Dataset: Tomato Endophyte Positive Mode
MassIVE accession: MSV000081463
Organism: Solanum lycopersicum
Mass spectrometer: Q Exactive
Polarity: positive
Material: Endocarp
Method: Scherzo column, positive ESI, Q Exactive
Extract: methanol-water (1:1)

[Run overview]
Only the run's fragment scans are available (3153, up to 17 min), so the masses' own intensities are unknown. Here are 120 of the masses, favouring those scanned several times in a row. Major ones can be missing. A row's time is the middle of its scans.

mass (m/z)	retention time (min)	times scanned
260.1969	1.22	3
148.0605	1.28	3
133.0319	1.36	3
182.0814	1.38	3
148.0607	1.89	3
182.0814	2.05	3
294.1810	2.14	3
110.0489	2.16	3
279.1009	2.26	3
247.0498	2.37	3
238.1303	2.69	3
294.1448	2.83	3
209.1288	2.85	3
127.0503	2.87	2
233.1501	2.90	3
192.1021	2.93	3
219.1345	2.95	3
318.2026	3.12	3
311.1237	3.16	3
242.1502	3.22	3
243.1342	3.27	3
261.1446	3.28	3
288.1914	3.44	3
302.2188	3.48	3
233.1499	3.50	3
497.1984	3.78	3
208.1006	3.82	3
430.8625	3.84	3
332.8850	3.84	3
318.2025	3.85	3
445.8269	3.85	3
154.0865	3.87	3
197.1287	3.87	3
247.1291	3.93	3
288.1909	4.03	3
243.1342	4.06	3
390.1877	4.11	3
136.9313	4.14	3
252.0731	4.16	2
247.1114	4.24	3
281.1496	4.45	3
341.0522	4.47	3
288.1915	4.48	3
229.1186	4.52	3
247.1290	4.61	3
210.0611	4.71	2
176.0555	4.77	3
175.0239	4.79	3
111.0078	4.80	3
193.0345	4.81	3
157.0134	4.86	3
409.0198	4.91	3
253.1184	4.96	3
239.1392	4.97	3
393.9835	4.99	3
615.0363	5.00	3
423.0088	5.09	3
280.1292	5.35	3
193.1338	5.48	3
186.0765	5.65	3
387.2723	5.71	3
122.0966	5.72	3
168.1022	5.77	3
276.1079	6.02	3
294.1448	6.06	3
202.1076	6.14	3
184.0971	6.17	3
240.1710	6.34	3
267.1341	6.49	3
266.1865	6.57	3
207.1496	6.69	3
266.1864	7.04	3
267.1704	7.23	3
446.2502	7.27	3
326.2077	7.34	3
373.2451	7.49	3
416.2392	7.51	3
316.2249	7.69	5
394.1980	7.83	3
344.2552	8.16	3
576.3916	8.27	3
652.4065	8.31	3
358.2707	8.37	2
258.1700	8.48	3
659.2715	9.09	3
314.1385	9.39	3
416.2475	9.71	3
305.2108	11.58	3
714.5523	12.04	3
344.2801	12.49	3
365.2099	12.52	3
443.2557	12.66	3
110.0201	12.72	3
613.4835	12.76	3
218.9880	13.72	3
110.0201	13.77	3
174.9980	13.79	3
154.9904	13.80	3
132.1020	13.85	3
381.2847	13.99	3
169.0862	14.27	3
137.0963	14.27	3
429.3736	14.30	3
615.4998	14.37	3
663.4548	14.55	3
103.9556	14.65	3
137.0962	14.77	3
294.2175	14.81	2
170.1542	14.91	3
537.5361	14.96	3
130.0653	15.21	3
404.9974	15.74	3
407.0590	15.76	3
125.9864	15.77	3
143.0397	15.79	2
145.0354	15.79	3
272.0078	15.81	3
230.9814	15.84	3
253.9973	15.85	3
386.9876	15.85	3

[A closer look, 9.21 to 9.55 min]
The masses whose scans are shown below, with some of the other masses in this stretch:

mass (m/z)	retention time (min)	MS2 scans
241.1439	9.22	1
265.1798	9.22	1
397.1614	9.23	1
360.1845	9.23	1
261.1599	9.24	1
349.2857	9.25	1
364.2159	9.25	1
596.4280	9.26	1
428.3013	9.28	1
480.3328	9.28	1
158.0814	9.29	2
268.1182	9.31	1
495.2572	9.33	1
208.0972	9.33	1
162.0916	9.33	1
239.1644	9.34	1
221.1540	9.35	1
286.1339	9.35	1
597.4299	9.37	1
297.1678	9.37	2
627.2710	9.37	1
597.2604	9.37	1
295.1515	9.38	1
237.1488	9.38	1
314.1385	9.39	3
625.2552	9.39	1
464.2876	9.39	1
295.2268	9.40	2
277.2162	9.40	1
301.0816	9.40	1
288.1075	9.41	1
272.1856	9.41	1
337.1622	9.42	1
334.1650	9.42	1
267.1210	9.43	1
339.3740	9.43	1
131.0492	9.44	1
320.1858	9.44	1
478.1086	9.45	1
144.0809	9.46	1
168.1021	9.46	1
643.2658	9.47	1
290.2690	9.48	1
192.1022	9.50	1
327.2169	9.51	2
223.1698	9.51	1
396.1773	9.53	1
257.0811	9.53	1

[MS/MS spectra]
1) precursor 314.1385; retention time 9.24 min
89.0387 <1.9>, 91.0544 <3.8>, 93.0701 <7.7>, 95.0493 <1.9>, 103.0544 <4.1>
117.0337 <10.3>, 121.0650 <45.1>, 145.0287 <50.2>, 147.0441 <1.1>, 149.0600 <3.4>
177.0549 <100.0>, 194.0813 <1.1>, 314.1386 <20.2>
[M+H]+ of feruloyltyramine (C18H19NO4); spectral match. COc1cc(C=CC(=O)NCCc2ccc(O)cc2)ccc1O

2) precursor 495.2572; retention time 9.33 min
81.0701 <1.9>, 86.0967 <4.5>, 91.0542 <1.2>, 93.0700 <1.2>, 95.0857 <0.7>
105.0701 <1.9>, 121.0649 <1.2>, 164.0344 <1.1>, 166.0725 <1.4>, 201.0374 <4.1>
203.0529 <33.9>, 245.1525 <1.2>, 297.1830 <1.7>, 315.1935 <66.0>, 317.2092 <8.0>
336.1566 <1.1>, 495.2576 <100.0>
C24H40NaO9+; most likely C24H40O9 as [M+Na]+. No structure assigned. (p = 0.95)

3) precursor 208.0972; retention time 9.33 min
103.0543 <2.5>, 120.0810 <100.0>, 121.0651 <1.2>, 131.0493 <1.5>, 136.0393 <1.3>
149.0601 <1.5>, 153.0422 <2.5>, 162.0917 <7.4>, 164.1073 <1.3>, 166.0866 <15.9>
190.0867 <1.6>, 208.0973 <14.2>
N-acetylphenylalanine, C11H13NO3, [M+H]+, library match (level 2). SMILES CC(=O)NC(Cc1ccccc1)C(=O)O

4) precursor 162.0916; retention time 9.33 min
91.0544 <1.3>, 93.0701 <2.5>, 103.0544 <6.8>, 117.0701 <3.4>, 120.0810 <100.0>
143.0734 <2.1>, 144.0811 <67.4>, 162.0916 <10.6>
The ion is C10H12NO+. Possibly formed in the source. (p = 1.00)

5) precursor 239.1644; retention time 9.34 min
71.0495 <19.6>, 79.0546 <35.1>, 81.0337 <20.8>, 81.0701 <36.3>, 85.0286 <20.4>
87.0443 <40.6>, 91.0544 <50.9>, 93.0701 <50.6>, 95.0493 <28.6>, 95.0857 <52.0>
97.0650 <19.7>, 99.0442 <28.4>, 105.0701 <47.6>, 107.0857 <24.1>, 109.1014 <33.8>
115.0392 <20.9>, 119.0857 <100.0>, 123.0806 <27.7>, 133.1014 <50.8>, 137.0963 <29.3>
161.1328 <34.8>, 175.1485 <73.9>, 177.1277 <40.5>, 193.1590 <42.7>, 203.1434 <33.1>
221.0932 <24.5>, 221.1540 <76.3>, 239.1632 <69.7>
The ion is C14H23O3+. (p = 1.00)

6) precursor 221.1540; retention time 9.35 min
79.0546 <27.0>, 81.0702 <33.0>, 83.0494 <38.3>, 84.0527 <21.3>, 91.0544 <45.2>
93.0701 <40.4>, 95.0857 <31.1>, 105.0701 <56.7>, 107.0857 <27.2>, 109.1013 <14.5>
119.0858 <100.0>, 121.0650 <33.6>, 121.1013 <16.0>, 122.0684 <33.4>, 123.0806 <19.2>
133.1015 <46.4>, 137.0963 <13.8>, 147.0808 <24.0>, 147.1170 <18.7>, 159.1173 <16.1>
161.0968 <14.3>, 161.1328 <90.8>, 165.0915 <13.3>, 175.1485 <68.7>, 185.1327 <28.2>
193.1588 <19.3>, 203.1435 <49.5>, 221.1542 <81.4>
The ion is C14H21O2+. (p = 1.00)

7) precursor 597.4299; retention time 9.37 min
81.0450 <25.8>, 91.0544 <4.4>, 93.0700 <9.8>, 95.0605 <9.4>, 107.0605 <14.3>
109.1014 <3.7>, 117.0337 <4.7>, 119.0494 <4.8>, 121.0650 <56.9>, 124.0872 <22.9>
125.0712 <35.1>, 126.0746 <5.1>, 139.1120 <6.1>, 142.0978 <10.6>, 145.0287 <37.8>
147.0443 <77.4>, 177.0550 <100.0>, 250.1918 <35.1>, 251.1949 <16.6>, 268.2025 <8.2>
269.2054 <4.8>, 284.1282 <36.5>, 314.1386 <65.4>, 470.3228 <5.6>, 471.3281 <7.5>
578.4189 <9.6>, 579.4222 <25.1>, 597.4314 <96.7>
Small ions: 125.0712 C6H9N2O+, 124.0872 C6H10N3+, 121.0650 C8H9O+, 107.0605 C6H7N2+, 81.0450 C4H5N2+.

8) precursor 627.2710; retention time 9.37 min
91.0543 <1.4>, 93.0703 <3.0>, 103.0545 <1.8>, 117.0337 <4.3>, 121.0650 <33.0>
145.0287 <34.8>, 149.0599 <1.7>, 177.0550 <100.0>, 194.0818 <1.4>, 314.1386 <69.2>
Appears at about the same time as scan 1, and together they fit one molecule, C18H19NO4, as [M+H]+ there and [2M+H]+ here. So this ion is probably C36H39N2O8+.

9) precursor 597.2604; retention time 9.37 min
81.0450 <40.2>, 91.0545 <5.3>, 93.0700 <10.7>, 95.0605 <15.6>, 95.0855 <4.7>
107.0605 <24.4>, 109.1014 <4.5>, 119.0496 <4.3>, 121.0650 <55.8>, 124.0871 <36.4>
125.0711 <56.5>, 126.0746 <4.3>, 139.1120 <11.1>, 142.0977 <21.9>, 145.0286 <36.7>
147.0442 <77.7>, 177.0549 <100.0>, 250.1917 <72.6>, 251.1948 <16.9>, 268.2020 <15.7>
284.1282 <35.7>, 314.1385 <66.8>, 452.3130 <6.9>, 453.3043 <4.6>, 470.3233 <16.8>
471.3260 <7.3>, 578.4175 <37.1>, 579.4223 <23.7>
Small ions: 125.0711 C6H9N2O+, 124.0871 C6H10N3+, 121.0650 C8H9O+, 107.0605 C6H7N2+, 81.0450 C4H5N2+.

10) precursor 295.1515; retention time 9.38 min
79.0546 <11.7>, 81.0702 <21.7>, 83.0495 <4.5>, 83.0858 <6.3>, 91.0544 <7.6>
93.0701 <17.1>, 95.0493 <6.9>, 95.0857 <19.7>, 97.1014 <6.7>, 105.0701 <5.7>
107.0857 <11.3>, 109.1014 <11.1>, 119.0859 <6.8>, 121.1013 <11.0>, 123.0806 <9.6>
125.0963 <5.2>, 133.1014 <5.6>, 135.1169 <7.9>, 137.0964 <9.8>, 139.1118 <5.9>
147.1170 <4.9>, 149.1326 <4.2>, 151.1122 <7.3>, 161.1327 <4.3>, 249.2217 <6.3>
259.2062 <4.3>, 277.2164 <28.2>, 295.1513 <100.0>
Best ion formula, uncertain: C14H24NaO5+. A better scan would help confirm this. (p = 0.72)

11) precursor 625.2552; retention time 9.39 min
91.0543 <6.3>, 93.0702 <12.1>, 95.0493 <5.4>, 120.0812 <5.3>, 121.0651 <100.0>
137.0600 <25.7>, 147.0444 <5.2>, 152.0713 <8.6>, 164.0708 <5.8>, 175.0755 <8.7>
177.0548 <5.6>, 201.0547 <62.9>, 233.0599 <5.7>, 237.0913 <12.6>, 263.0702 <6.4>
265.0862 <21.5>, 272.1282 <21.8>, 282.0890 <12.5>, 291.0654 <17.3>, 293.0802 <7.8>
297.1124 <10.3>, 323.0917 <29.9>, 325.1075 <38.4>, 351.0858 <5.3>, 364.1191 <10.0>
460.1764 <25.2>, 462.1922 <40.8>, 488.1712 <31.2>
C36H37N2O8+; most likely C36H36N2O8 as [M+H]+. No structure assigned. (p = 0.94).
Chance of each structure for C36H36N2O8 [M+H]+:
  0.10 Cannabisin D, COc1cc(C2c3cc(O)c(OC)cc3C=C(C(=O)NCCc3ccc(O)cc3)C2C(=O)NCCc2ccc(O)cc2)ccc1O
  0.09 Grossamide or its isomer, COc1cc(C2Oc3c(OC)cc(C=CC(=O)NCCc4ccc(O)cc4)cc3C2C(=O)NCCc2ccc(O)cc2)ccc1O
  0.05 Heliotropamide, COc1cc(C=C2C(=O)N(CCc3ccc(O)cc3)C(c3ccc(O)c(OC)c3)C2C(=O)NCCc2ccc(O)cc2)ccc1O
  0.05 COc1cc(C=C(C(=O)NCCc2ccc(O)cc2)C(=Cc2ccc(O)c(OC)c2)C(=O)NCCc2ccc(O)cc2)ccc1O
  0.05 COc1cc(C2c3cc(O)c(OC)cc3C(=CC(=O)NCCc3ccc(O)cc3)C2C(=O)NCCc2ccc(O)cc2)ccc1O
  0.66 none of these

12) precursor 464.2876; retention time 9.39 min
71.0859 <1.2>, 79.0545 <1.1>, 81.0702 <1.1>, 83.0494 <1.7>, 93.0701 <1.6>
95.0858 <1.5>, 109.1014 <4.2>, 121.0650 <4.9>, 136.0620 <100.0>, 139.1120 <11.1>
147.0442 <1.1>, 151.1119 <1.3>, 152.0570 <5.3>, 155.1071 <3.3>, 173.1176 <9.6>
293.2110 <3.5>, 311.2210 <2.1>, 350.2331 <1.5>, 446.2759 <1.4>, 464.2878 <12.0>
C23H38N5O5+; most likely C23H37N5O5 as [M+H]+. No structure assigned. (p = 0.72)

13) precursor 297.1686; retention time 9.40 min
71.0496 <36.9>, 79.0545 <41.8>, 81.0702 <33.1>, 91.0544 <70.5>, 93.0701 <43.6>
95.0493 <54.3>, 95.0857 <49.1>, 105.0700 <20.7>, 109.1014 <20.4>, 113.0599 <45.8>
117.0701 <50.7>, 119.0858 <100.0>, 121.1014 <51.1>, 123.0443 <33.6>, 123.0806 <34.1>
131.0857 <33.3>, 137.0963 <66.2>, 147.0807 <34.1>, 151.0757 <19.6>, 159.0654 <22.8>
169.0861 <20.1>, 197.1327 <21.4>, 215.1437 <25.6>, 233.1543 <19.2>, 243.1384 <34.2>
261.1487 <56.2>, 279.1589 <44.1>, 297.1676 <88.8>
Neutral losses: H2O to 279.1589, 2 H2O to 261.1487. Small ions: 137.0963 C9H13O+, 121.1014 C9H13+, 119.0858 C9H11+, 95.0493 C6H7O+, 91.0544 C7H7+. Possible markers: 91.0544 (benzyl or tropylium). Tentative formulas, best first: C16H25O5+, score 0.84.

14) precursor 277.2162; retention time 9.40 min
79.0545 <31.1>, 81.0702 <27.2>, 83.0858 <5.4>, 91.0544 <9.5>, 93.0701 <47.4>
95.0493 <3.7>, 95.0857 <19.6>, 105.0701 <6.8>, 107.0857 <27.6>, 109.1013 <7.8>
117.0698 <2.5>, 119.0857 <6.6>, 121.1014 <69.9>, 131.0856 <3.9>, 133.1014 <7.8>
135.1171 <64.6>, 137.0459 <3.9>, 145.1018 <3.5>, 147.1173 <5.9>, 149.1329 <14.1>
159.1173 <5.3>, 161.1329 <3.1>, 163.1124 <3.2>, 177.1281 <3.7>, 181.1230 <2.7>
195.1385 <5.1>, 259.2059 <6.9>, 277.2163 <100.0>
The ion is C18H29O2+. Possibly formed in the source. (p = 1.00)

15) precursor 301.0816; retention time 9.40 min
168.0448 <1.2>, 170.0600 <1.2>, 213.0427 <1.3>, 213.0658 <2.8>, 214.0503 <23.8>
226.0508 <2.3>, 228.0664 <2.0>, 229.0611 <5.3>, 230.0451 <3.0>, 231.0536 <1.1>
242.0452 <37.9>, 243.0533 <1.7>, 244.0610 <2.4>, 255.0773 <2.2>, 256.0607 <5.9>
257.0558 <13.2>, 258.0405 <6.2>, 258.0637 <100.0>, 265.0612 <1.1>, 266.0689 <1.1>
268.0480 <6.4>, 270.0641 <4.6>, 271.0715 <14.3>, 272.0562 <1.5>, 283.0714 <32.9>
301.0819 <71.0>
Best ion formula, uncertain: C15H13N2O5+. (p = 0.51)

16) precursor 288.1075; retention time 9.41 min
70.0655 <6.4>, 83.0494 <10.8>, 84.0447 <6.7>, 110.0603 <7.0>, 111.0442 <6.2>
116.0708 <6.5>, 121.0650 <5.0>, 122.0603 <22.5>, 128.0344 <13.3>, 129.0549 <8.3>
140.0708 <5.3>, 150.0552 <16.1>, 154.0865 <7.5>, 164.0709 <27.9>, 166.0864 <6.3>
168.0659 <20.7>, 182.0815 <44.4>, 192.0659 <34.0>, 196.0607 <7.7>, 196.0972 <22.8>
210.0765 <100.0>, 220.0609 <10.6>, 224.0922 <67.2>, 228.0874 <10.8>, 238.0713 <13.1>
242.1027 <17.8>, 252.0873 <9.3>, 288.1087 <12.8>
C12H18NO7+; most likely C12H17NO7 as [M+H]+. No structure assigned. (p = 0.85) Likely class: Carboxylic acids and derivatives.

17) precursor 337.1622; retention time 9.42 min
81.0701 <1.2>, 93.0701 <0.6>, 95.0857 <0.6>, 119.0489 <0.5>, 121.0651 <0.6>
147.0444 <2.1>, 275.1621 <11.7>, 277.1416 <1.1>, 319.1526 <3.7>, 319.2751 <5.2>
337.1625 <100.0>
Neutral losses: H2O to 319.1526. Best ion formula, uncertain: C16H26NaO6+. (p = 0.88).
Chance of each structure for C16H26O6 [M+Na]+:
  0.17 Isoaigialone A, CCCCCCCC1OC2=C(C(=O)OC2(C)O)C(O)C1(C)O
  0.83 none of these

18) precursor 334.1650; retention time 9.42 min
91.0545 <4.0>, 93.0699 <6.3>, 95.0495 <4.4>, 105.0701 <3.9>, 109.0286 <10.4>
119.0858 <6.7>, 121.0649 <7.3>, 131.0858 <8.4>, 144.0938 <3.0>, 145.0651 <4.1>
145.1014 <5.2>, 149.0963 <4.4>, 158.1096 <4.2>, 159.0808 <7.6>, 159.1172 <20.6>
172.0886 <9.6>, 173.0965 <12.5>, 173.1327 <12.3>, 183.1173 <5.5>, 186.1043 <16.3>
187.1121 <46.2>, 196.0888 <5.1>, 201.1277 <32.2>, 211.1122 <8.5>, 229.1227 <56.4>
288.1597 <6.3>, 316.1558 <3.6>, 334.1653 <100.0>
C18H24NO5+; most likely C18H23NO5 as [M+H]+. No structure assigned. (p = 0.93) Likely class: Prenol lipids.

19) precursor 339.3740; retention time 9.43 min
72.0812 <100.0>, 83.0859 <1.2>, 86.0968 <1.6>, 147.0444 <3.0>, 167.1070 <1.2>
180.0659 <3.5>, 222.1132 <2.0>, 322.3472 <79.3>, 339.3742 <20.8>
Neutral losses: NH3 to 322.3472. [M+H]+ of C22H46N2; a weak lead is N'-[(Z)-octadec-9-enyl]butane-1,4-diamine, CCCCCCCCC=CCCCCCCCCNCCCCN or something close to it. (p = 0.69)

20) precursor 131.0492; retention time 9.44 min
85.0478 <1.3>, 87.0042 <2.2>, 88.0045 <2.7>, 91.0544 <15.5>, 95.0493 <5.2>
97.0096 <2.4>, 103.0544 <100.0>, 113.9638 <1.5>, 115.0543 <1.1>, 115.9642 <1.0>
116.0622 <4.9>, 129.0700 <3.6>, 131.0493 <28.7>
The ion is C9H7O+. (p = 1.00)

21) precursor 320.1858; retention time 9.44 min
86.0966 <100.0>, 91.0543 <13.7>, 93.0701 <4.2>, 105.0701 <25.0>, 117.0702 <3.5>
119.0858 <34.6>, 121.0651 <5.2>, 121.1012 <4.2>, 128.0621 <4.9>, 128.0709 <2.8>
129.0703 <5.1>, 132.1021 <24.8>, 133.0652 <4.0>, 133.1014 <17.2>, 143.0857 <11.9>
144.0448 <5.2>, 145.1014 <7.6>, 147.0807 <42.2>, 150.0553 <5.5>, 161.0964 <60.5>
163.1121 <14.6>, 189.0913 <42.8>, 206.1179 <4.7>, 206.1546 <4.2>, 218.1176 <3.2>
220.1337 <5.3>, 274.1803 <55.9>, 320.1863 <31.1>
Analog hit: JA-L-Ile | CCC=CCC1C(=O)CCC1CC(=O)NC(C(=O)O)C(C)CC | [M+H]+ | delta -4.0313 | -H4. Ion C18H26NO4+, neutral C18H25NO4. Treat the relationship as a lead only.

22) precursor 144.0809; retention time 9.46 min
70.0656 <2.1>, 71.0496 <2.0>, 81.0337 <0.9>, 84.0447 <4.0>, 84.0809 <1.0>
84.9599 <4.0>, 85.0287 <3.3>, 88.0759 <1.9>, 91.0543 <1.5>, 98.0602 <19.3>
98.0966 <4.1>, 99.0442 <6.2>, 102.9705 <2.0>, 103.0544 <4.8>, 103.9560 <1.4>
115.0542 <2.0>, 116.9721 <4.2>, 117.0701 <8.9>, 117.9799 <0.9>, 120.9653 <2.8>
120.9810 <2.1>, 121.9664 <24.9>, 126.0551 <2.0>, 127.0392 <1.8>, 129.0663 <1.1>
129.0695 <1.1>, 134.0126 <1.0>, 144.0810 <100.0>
Neutral losses: HCN to 117.0701. Best ion formula, uncertain: C10H10N+.

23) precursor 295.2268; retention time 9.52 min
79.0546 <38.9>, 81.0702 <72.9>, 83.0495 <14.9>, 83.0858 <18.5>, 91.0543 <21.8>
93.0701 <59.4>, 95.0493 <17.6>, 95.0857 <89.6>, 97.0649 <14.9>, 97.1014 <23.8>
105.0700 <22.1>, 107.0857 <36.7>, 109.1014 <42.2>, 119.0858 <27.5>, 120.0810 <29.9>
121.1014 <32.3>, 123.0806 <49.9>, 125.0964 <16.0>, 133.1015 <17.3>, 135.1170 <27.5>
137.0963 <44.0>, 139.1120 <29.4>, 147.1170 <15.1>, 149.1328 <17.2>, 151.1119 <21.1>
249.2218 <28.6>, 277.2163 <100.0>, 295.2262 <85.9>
Tentative: FA 18:3;O (C18H30O3, [M+H]+).

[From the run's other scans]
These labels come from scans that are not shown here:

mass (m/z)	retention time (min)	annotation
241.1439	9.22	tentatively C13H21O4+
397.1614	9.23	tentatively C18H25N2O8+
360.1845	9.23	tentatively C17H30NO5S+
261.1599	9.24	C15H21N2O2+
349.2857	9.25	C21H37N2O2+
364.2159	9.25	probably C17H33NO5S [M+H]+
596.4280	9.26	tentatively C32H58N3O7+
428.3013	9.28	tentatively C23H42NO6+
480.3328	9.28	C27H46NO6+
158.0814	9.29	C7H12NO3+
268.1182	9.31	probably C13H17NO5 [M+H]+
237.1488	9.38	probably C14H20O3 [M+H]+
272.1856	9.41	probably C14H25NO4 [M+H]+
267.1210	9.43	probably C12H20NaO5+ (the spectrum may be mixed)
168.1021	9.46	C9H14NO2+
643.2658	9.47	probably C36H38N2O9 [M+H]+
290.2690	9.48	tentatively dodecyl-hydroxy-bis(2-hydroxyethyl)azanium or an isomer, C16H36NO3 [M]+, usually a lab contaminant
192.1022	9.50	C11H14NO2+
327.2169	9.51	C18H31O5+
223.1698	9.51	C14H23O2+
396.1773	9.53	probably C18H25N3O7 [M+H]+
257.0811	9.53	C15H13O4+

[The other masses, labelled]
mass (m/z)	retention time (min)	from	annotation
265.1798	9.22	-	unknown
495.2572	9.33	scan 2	probably C24H40O9 [M+Na]+
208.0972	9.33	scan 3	putatively N-acetylphenylalanine, C11H13NO3 [M+H]+
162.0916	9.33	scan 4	C10H12NO+
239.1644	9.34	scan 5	C14H23O3+
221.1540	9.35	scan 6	C14H21O2+
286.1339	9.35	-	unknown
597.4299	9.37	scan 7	unknown
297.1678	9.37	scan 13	unknown
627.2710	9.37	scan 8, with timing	probably [2M+H]+ of the molecule that gives 314.1385 (putatively feruloyltyramine)
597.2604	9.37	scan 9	unknown
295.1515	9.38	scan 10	tentatively C14H24NaO5+
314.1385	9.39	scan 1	putatively feruloyltyramine, C18H19NO4 [M+H]+
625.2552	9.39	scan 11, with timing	probably [M+H-H2O]+ of the molecule that gives 643.2658 (C36H38N2O9)
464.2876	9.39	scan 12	probably C23H37N5O5 [M+H]+
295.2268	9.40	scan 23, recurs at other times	tentatively FA 18:3;O or an isomer, C18H30O3 [M+H]+ (perhaps background, or a peak's tail)
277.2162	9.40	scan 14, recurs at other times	C18H29O2+ (perhaps background, or a peak's tail)
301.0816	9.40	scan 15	tentatively C15H13N2O5+
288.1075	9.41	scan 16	probably C12H17NO7 [M+H]+
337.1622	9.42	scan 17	tentatively C16H26NaO6+
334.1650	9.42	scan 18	probably C18H23NO5 [M+H]+
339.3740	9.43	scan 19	tentatively N'-[(Z)-octadec-9-enyl]butane-1,4-diamine or an isomer, C22H46N2 [M+H]+
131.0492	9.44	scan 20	C9H7O+
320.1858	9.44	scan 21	probably C18H25NO4 [M+H]+
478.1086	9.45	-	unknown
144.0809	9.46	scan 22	tentatively C10H10N+

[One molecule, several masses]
- At 9.39 min, 2 masses probably come from one molecule, putatively feruloyltyramine (C18H19NO4): 314.1385 [M+H]+ and 627.2710 [2M+H]+.
- At 9.47 min, 2 masses probably come from one molecule, C36H38N2O9: 643.2658 [M+H]+ and 625.2552 [M+H-H2O]+.